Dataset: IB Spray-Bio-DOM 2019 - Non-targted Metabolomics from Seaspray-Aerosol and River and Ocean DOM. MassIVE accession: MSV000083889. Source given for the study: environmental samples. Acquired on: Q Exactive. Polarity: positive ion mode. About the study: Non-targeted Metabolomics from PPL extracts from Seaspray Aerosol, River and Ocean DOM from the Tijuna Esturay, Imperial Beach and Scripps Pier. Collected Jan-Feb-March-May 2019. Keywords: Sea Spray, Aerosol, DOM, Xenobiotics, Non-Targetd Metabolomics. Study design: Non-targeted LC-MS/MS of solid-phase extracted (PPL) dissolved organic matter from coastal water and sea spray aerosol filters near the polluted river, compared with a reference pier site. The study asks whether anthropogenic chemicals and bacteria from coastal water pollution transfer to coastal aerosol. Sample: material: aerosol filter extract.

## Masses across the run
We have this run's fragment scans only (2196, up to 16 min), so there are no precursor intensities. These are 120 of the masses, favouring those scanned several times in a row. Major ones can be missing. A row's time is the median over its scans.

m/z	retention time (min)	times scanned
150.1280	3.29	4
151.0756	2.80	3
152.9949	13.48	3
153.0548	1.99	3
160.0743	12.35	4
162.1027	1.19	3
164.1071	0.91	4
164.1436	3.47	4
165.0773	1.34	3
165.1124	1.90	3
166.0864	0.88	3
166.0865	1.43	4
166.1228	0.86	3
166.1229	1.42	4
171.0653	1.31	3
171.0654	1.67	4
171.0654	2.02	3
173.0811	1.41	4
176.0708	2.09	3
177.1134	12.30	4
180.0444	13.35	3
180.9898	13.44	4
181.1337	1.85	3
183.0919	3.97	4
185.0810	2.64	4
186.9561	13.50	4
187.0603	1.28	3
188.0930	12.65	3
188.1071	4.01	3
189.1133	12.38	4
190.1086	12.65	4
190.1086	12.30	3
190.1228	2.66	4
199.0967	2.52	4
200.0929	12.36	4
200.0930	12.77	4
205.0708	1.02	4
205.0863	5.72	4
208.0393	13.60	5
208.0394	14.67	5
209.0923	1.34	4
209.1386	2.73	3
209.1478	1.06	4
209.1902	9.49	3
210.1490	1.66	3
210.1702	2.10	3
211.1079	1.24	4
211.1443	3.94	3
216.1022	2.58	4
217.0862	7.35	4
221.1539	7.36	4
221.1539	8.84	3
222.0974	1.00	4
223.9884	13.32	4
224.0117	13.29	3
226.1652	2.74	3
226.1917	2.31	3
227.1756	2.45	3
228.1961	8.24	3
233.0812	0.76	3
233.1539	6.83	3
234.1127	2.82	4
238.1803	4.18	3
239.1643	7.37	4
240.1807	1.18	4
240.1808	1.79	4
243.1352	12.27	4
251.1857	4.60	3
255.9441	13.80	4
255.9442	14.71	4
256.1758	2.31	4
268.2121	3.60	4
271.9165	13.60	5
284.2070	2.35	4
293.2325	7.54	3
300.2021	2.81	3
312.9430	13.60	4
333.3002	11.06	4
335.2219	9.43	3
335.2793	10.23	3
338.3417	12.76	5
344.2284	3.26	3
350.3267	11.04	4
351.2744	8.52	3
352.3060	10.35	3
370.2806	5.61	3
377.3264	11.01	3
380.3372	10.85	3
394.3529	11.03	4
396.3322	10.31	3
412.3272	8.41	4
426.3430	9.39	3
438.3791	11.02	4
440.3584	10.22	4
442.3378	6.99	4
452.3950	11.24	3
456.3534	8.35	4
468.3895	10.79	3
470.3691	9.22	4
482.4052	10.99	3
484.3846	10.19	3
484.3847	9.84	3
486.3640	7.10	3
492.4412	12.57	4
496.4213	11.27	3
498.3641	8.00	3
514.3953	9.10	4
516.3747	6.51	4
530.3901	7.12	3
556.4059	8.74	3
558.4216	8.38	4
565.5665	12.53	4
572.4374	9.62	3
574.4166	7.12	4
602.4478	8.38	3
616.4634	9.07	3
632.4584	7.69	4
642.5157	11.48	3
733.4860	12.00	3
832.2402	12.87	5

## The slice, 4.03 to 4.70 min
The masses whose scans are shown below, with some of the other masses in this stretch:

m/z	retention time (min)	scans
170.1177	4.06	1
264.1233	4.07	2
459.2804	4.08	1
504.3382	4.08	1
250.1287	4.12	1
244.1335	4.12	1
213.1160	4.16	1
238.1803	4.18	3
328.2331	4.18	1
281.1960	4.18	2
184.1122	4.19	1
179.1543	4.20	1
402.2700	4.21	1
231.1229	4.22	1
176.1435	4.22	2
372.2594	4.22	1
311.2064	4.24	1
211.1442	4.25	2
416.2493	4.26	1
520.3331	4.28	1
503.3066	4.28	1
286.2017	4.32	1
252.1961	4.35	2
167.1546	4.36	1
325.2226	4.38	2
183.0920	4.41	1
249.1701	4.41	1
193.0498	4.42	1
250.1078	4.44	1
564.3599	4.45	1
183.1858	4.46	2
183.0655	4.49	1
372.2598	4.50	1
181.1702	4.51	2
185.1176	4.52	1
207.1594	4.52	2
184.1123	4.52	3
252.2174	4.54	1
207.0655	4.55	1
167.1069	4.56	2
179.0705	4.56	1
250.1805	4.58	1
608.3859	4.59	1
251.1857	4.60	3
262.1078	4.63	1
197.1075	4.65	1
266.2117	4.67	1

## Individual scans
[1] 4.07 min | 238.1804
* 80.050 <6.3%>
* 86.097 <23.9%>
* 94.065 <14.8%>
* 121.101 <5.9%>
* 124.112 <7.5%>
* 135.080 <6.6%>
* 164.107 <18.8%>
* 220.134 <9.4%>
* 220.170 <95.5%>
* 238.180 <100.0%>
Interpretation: Ion C14H24NO2+, likely [M+H]+ of C14H23NO2; structure open. (p = 0.84).
Peak assignments: 238.180: C14H24NO2+ precursor | 220.170: C14H22NO+ loss of H2O | 164.107: C10H14NO+ loss of C4H10O | 135.080: C9H11O+ | 124.112: C8H14N+ | 121.101: C9H13+ | 94.065: C6H8N+ | 86.097: C5H12N+ | 80.050: C5H6N+

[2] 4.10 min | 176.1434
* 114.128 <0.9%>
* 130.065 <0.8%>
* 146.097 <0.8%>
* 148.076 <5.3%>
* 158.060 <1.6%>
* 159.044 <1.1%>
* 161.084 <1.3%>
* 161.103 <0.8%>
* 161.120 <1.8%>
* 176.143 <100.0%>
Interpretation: Composition C12H18N+; not identified further.

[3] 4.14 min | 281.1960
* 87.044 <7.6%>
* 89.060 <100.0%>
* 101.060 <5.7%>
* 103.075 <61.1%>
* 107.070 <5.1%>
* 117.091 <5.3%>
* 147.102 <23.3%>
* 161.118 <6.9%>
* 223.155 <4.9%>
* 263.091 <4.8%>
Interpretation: Ion C13H29O6+, likely [M+H]+ of C13H28O6; structure open. (p = 0.97).
Peak assignments: 223.155: C10H23O5+ loss of C3H6O | 161.118: C8H17O3+ | 147.102: C7H15O3+ | 117.091: C6H13O2+ | 107.070: C4H11O3+ | 103.075: C5H11O2+ | 101.060: C5H9O2+ | 89.060: C4H9O2+ | 87.044: C4H7O2+

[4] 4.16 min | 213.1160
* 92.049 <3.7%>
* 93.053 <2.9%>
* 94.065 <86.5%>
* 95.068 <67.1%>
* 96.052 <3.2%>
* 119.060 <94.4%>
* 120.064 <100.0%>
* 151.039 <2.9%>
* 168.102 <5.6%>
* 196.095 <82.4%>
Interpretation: By mass alone: 94.065 C6H8N+.

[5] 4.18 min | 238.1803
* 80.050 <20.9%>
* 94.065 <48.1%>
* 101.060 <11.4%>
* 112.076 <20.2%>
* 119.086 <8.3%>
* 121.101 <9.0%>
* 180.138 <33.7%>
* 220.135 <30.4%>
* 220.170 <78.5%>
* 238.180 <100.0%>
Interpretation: Composition C14H24NO2+; not identified further. (p = 0.92).
Peak assignments: 238.180: C14H24NO2+ precursor | 220.170: C14H22NO+ loss of H2O | 180.138: C11H18NO+ loss of C3H6O | 121.101: C9H13+ | 119.086: C9H11+ | 112.076: C6H10NO+ | 101.060: C5H9O2+ | 94.065: C6H8N+ | 80.050: C5H6N+

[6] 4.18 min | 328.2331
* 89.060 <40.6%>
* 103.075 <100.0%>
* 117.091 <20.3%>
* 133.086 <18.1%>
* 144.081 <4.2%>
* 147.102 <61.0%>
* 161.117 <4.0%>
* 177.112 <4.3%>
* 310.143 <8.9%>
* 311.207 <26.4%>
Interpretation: Tentatively COCCOCCOCCOCCOCCOCCOC or a related isomer (C14H30O7, [M+NH4]+). (p = 0.50). Class: Organooxygen compounds.
Peak assignments: 311.207: C14H31O7+ loss of NH3 | 177.112: C8H17O4+ | 147.102: C7H15O3+ | 133.086: C6H13O3+ | 117.091: C6H13O2+ | 103.075: C5H11O2+ | 89.060: C4H9O2+
Possible structures for C14H30O7 [M+NH4]+ (probability): COCCOCCOCCOCCOCCOCCOC, p=32% | COCCOCCOCCOCCCOCCOCCO, p=6% | OCCOCCOCCCOCCCOCCOCCO, p=5% | something else, p=57%

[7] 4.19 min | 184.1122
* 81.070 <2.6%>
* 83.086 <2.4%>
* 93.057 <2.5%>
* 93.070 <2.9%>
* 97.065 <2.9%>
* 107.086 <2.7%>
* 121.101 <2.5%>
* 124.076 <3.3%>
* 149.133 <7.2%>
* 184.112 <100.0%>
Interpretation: Best ion formula, uncertain: C13H14N+. Possibly formed in the source.

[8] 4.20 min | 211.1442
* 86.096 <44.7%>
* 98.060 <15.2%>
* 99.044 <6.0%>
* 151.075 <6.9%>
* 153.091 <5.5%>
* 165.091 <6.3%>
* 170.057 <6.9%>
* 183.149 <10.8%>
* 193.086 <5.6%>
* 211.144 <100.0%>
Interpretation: Best ion formula, uncertain: C11H19N2O2+. (p = 0.82). Class: Carboxylic acids and derivatives.
Peak assignments: 211.144: C11H19N2O2+ precursor | 183.149: C10H19N2O+ loss of CO | 165.091: C10H13O2+ loss of CH6N2 | 153.091: C9H13O2+ loss of C2H6N2 | 151.075: C9H11O2+ loss of C2H8N2 | 99.044: C5H7O2+ | 98.060: C5H8NO+ | 86.096: C5H12N+

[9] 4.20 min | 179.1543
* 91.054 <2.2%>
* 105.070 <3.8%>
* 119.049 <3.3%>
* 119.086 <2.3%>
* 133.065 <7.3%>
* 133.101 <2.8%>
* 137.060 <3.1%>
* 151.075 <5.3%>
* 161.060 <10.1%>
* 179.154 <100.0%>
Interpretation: Best ion formula, uncertain: C11H19N2+. This spectrum alone may not be enough to confirm it.

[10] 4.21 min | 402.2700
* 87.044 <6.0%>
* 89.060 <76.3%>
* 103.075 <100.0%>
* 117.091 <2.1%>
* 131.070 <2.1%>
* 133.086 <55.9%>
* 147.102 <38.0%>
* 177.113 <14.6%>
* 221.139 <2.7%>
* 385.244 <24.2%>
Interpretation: [M+NH4]+ of C17H36O9, probably COCCOCCOCCOCCOCCOCCOCCOCCO. (p = 0.77).
Peak assignments: 385.244: C17H37O9+ loss of NH3 | 177.113: C8H17O4+ | 147.102: C7H15O3+ | 133.086: C6H13O3+ | 103.075: C5H11O2+ | 89.060: C4H9O2+ | 87.044: C4H7O2+
Possible structures for C17H36O9 [M+NH4]+ (probability): COCCOCCOCCOCCOCCOCCOCCOCCO, p=77% | something else, p=23%

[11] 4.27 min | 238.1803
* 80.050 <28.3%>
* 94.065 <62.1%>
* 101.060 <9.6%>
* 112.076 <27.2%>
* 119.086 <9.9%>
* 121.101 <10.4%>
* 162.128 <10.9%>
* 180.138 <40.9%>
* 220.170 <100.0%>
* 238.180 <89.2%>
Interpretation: Composition C14H24NO2+; not identified further. (p = 0.92).
Peak assignments: 238.180: C14H24NO2+ precursor | 220.170: C14H22NO+ loss of H2O | 180.138: C11H18NO+ loss of C3H6O | 162.128: C11H16N+ loss of C3H8O2 | 121.101: C9H13+ | 119.086: C9H11+ | 112.076: C6H10NO+ | 101.060: C5H9O2+ | 94.065: C6H8N+ | 80.050: C5H6N+

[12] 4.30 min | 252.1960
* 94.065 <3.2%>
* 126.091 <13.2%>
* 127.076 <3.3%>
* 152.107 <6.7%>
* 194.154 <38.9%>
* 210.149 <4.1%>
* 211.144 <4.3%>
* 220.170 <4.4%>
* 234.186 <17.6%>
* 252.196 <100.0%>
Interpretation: Composition C15H26NO2+; not identified further. (p = 1.00).
Peak assignments: 252.196: C15H26NO2+ precursor | 234.186: C15H24NO+ loss of H2O | 220.170: C14H22NO+ loss of CH4O | 210.149: C12H20NO2+ loss of C3H6 | 194.154: C12H20NO+ loss of C3H6O | 152.107: C9H14NO+ | 127.076: C7H11O2+ | 126.091: C7H12NO+ | 94.065: C6H8N+

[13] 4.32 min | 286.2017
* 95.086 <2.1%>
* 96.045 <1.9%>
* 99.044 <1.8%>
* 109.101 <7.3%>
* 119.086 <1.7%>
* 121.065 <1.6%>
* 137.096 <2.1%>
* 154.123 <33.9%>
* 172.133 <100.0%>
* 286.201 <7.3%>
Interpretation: Composition C15H28NO4+; not identified further. (p = 0.97).
Peak assignments: 286.201: C15H28NO4+ precursor | 172.133: C9H18NO2+ | 154.123: C9H16NO+ | 109.101: C8H13+

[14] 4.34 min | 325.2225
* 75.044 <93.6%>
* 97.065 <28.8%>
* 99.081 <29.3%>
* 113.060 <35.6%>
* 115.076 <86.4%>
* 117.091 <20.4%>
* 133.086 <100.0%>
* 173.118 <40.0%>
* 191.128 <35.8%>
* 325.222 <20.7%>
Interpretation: Ion C15H33O7+, likely [M+H]+ of C15H32O7; structure open. (p = 0.96).
Peak assignments: 325.222: C15H33O7+ precursor | 191.128: C9H19O4+ | 173.118: C9H17O3+ | 133.086: C6H13O3+ | 117.091: C6H13O2+ | 115.076: C6H11O2+ | 113.060: C6H9O2+ | 99.081: C6H11O+ | 97.065: C6H9O+ | 75.044: C3H7O2+
Possible structures for C15H32O7 [M+H]+ (probability): CC(O)COCC(COCC(C)OCC(C)O)OCC(C)O, p=12% | CC(O)COC(C)COCC(O)COC(C)COC(C)CO, p=5% | something else, p=83%

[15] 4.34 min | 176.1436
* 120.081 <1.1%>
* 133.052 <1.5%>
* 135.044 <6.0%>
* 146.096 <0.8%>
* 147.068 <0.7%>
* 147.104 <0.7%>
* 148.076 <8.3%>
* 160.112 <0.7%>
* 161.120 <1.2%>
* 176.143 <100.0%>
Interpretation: Composition C12H18N+; not identified further.

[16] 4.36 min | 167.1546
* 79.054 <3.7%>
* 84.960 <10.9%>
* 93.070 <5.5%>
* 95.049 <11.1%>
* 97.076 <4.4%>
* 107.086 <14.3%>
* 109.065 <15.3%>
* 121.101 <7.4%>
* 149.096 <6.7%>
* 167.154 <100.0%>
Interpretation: Best ion formula, uncertain: C10H19N2+. This spectrum alone may not be enough to confirm it.

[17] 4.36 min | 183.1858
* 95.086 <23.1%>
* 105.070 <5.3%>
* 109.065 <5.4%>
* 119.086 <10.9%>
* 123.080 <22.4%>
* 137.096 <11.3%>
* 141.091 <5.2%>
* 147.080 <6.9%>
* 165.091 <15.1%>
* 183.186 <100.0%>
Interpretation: Best ion formula, uncertain: C11H23N2+. A better scan would help confirm this.

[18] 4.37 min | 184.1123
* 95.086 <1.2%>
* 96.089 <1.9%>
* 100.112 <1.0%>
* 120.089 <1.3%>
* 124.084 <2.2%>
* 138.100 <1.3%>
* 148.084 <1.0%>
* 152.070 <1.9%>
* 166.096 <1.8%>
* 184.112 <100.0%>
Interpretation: Not annotated.

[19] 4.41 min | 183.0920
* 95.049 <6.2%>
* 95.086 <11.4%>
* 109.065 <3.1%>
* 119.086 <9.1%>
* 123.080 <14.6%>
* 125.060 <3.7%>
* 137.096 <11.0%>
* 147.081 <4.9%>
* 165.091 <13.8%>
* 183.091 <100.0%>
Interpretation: By mass alone: 119.086 C9H11+, 95.086 C7H11+.

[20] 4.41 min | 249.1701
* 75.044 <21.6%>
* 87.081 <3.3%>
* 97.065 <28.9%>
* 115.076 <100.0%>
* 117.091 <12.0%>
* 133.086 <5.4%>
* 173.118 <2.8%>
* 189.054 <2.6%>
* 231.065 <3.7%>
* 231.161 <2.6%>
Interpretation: Ion C12H25O5+, likely [M+H]+ of C12H24O5; structure open. (p = 0.97).
Peak assignments: 133.086: C6H13O3+ | 117.091: C6H13O2+ | 115.076: C6H11O2+ | 97.065: C6H9O+ | 75.044: C3H7O2+

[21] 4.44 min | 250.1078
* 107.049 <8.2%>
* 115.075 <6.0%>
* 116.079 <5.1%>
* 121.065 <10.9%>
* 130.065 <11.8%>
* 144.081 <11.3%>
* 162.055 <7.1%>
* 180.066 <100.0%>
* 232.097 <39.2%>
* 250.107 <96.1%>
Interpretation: Composition C13H16NO4+; not identified further. (p = 0.99).
Peak assignments: 250.107: C13H16NO4+ precursor | 232.097: C13H14NO3+ loss of H2O | 180.066: C9H10NO3+ loss of C4H6O | 162.055: C9H8NO2+ loss of C4H8O2 | 144.081: C10H10N+ | 130.065: C9H8N+ | 121.065: C8H9O+ | 115.075: C6H11O2+ | 107.049: C7H7O+

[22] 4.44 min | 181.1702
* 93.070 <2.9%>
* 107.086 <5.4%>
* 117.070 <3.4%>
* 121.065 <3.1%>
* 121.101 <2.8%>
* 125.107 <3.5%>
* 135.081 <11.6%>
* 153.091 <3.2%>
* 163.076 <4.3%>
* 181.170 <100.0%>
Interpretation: Best ion formula, uncertain: C11H21N2+. A better scan would help confirm this.

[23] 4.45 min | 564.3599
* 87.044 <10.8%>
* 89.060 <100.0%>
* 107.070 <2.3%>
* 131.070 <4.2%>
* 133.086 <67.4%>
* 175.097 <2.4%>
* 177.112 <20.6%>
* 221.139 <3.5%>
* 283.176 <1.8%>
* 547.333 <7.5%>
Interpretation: Putatively dodecaethylene glycol (C24H50O13, [M+NH4]+): O(CCOCCOCCO)CCOCCOCCOCCOCCOCCOCCOCCOCCO.
Peak assignments: 547.333: C24H51O13+ loss of NH3 | 221.139: C10H21O5+ | 177.112: C8H17O4+ | 175.097: C8H15O4+ | 133.086: C6H13O3+ | 131.070: C6H11O3+ | 89.060: C4H9O2+ | 87.044: C4H7O2+

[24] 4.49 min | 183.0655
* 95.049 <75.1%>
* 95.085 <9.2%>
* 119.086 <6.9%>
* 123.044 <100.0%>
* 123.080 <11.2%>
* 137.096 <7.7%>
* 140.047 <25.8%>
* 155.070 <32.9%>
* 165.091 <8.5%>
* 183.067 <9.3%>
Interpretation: Ion C9H11O4+, likely [M+H]+ of C9H10O4; structure open. (p = 0.96).
Peak assignments: 183.067: C9H11O4+ precursor | 155.070: C8H11O3+ loss of CO | 140.047: C7H8O3+• | 123.044: C7H7O2+ loss of C2H4O2 | 95.085: C7H11+ loss of C2O4 | 95.049: C6H7O+ loss of C3H4O3
Possible structures for C9H10O4 [M+H]+ (probability): Syringaldehyde, COc1cc(C=O)cc(OC)c1O, p=28% | 5-hydroxy-2,4-dimethoxybenzaldehyde, COc1cc(OC)c(C=O)cc1O, p=3% | 4-hydroxy-2,5-dimethoxybenzaldehyde, COc1cc(C=O)c(OC)cc1O, p=3% | something else, p=66%

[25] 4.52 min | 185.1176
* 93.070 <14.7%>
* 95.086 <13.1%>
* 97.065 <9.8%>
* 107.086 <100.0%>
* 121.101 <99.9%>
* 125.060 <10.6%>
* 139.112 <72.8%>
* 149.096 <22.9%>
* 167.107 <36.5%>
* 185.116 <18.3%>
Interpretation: Composition C10H17O3+; not identified further. (p = 1.00).
Peak assignments: 185.116: C10H17O3+ precursor | 167.107: C10H15O2+ loss of H2O | 149.096: C10H13O+ loss of 2 H2O | 139.112: C9H15O+ loss of CH2O2 | 125.060: C7H9O2+ loss of C3H8O | 121.101: C9H13+ loss of CH2O2 + H2O | 107.086: C8H11+ loss of C2H6O3 | 97.065: C6H9O+ loss of C4H8O2 | 95.086: C7H11+ loss of C3H6O3 | 93.070: C7H9+ loss of C3H8O3

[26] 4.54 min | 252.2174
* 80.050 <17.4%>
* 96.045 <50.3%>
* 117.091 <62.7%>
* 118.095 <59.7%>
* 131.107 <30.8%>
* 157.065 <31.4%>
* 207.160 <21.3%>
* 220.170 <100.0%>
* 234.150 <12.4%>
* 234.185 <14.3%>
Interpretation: Best ion formula, uncertain: C12H30NO4+. A better scan would help confirm this.

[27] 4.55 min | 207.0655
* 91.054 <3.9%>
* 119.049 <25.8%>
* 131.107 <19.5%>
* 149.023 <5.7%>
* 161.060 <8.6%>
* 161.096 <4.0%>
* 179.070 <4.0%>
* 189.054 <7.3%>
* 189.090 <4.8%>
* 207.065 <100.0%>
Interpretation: Composition C11H11O4+; not identified further. (p = 0.99).
Peak assignments: 207.065: C11H11O4+ precursor | 189.054: C11H9O3+ loss of H2O | 179.070: C10H11O3+ loss of CO | 161.060: C10H9O2+ loss of CH2O2 | 149.023: C8H5O3+ loss of C3H6O | 119.049: C8H7O+ loss of C3H4O3 | 91.054: C7H7+

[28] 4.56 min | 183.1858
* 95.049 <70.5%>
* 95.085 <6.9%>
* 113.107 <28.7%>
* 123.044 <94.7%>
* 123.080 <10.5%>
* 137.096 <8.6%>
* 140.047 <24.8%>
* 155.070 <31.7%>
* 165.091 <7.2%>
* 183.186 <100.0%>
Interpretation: Best ion formula, uncertain: C11H23N2+. This spectrum alone may not be enough to confirm it. Much of the strong signal is not assigned to this ion.

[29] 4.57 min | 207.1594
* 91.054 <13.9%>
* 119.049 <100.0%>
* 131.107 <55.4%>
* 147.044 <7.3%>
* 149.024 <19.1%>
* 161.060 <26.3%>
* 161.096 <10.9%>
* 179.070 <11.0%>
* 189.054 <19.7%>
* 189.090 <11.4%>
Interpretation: Best ion formula, uncertain: C10H23O4+.

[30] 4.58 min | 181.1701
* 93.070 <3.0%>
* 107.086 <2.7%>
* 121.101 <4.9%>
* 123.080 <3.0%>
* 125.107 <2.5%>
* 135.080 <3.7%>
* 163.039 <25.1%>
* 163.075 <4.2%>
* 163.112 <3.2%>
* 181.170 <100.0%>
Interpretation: Best ion formula, uncertain: C11H21N2+.

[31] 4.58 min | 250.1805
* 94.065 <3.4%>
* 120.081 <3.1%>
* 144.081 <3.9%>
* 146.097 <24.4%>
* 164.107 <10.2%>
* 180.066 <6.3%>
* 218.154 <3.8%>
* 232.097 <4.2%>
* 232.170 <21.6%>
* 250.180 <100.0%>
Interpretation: Ion C15H24NO2+, likely [M+H]+ of C15H23NO2; structure open. (p = 0.78).
Peak assignments: 250.180: C15H24NO2+ precursor | 232.170: C15H22NO+ loss of H2O | 218.154: C14H20NO+ loss of CH4O | 164.107: C10H14NO+ loss of C5H10O | 146.097: C10H12N+ | 120.081: C8H10N+ | 94.065: C6H8N+

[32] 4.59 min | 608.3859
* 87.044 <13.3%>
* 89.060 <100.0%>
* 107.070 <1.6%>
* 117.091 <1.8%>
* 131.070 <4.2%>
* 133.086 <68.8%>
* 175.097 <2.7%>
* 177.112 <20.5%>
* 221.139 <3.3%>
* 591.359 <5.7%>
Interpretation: C26H54O14, [M+NH4]+: HO-PEG13-OH or an isomer (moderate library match). OCCOCCOCCOCCOCCOCCOCCOCCOCCOCCOCCOCCOCCO.
Peak assignments: 221.139: C10H21O5+ | 177.112: C8H17O4+ | 133.086: C6H13O3+ | 117.091: C6H13O2+ | 89.060: C4H9O2+ | 87.044: C4H7O2+

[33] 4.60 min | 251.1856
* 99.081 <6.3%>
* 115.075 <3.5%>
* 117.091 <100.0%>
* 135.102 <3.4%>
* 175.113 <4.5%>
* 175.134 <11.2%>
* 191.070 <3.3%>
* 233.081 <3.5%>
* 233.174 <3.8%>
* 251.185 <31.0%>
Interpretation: Ion C12H27O5+, likely [M+H]+ of C12H26O5; structure open. (p = 0.96).
Peak assignments: 251.185: C12H27O5+ precursor | 175.134: C9H19O3+ loss of C3H8O2 | 117.091: C6H13O2+ | 99.081: C6H11O+
Possible structures for C12H26O5 [M+H]+ (probability): CC(O)COCC(C)OC(C)COCC(C)O, p=29% | Tetrapropylene glycol, CC(O)COC(C)COC(C)COC(C)CO, p=18% | CC(O)COC(C)COCC(C)OCC(C)O, p=17% | 1-[2-[2-(2-hydroxypropoxy)propoxy]propoxy]propan-2-ol, CC(O)COCC(C)OCC(C)OCC(C)O, p=9% | 3-[3-[3-(3-hydroxypropoxy)propoxy]propoxy]propan-1-ol, OCCCOCCCOCCCOCCCO, p=9% | something else, p=18%

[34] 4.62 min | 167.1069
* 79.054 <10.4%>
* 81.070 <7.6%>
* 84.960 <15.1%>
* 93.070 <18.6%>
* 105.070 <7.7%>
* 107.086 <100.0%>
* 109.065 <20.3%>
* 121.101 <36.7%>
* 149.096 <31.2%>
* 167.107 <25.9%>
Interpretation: Composition C10H15O2+; not identified further. (p = 1.00).
Peak assignments: 167.107: C10H15O2+ precursor | 149.096: C10H13O+ loss of H2O | 121.101: C9H13+ loss of CH2O2 | 109.065: C7H9O+ loss of C3H6O | 107.086: C8H11+ loss of C2H4O2 | 105.070: C8H9+ loss of C2H6O2 | 93.070: C7H9+ loss of C3H6O2 | 81.070: C6H9+ loss of C4H6O2 | 79.054: C6H7+ loss of C4H8O2

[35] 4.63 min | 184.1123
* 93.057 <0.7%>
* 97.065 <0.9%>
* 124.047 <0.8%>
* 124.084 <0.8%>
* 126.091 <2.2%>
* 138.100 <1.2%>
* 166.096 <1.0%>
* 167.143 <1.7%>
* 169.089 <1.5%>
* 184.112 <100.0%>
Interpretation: No confident match or formula.

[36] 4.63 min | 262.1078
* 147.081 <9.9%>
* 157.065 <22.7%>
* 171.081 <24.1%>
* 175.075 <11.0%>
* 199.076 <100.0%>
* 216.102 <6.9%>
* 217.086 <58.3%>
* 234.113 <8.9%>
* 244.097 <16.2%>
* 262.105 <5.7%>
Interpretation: Ion C14H16NO4+, likely [M+H]+ of C14H15NO4; structure open. (p = 0.84).
Peak assignments: 262.105: C14H16NO4+ precursor | 244.097: C14H14NO3+ loss of H2O | 234.113: C13H16NO3+ loss of CO | 217.086: C13H13O3+ loss of CH3NO | 216.102: C13H14NO2+ loss of CH2O2 | 199.076: C13H11O2+ loss of CH5NO2 | 175.075: C11H11O2+ loss of C3H5NO2 | 171.081: C12H11O+ loss of C2H5NO3 | 157.065: C11H9O+ | 147.081: C10H11O+

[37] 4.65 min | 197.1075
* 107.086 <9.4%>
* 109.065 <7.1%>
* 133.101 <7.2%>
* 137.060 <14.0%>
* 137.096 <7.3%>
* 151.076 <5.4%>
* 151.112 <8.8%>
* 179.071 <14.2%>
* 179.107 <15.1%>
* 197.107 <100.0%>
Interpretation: By mass alone: 133.101 C10H13+, 107.086 C8H11+.

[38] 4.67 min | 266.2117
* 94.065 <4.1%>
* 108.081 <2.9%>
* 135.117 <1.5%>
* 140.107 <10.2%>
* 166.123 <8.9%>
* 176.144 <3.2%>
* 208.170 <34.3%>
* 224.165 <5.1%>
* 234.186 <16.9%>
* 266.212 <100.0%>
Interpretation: Composition C16H28NO2+; not identified further. (p = 0.99).
Peak assignments: 266.212: C16H28NO2+ precursor | 234.186: C15H24NO+ loss of CH4O | 224.165: C13H22NO2+ loss of C3H6 | 208.170: C13H22NO+ loss of C3H6O | 176.144: C12H18N+ loss of C4H10O2 | 166.123: C10H16NO+ | 140.107: C8H14NO+ | 135.117: C10H15+ | 108.081: C7H10N+ | 94.065: C6H8N+

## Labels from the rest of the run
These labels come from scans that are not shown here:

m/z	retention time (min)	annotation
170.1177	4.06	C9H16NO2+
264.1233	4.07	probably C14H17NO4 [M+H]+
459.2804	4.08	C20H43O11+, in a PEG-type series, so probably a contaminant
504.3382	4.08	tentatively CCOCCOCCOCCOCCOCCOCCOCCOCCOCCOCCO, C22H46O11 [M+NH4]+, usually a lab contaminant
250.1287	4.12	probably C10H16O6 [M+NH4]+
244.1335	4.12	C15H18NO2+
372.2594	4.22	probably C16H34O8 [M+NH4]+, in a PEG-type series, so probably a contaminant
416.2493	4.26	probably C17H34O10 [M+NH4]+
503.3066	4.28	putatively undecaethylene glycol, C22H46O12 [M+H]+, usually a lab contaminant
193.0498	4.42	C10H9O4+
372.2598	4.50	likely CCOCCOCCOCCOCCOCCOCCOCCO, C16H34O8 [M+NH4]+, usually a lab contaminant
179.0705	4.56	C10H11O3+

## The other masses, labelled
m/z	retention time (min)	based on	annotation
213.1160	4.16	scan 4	not assigned
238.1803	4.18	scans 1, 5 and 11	probably C14H23NO2 [M+H]+
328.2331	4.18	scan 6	tentatively COCCOCCOCCOCCOCCOCCOC or an isomer, C14H30O7 [M+NH4]+, usually a lab contaminant
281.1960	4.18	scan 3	probably C13H28O6 [M+H]+
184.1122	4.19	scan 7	tentatively C13H14N+
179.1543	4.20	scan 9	tentatively C11H19N2+
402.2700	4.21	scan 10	likely COCCOCCOCCOCCOCCOCCOCCOCCO, C17H36O9 [M+NH4]+, usually a lab contaminant
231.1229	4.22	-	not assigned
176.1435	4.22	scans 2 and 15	probably C12H18N+
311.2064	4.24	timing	probably [M+H]+ of the molecule that gives 328.2331 (tentatively COCCOCCOCCOCCOCCOCCOC or an isomer), usually a lab contaminant
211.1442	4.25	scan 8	tentatively C11H19N2O2+
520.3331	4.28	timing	probably [M+NH4]+ of the molecule that gives 503.3066 (putatively undecaethylene glycol), usually a lab contaminant
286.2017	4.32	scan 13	C15H28NO4+
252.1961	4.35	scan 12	C15H26NO2+
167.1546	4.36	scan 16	tentatively C10H19N2+
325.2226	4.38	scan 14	probably C15H32O7 [M+H]+
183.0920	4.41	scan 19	not assigned
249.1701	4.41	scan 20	probably C12H24O5 [M+H]+
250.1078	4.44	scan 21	C13H16NO4+
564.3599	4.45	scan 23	putatively dodecaethylene glycol, C24H50O13 [M+NH4]+, usually a lab contaminant
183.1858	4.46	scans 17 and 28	tentatively C11H23N2+
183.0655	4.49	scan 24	probably C9H10O4 [M+H]+
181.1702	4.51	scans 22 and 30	tentatively C11H21N2+
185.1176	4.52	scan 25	C10H17O3+
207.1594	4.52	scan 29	tentatively C10H23O4+, in a PEG-type series, so probably a contaminant
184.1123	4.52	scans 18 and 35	not assigned
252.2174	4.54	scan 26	tentatively C12H30NO4+
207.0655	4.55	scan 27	C11H11O4+
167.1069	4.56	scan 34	C10H15O2+
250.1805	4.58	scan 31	probably C15H23NO2 [M+H]+
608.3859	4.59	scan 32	tentatively HO-PEG13-OH or an isomer, C26H54O14 [M+NH4]+, usually a lab contaminant
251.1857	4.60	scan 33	probably C12H26O5 [M+H]+, in a PEG-type series, so probably a contaminant
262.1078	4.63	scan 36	probably C14H15NO4 [M+H]+
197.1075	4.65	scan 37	not assigned
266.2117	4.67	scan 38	C16H28NO2+

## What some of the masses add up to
- At 4.18 min, 2 masses probably come from one molecule, tentatively COCCOCCOCCOCCOCCOCCOC or an isomer (C14H30O7), usually a lab contaminant: 328.2331 [M+NH4]+ and 311.2064 [M+H]+.
- At 4.28 min, 2 masses probably come from one molecule, putatively undecaethylene glycol (C22H46O12), usually a lab contaminant: 503.3066 [M+H]+ and 520.3331 [M+NH4]+.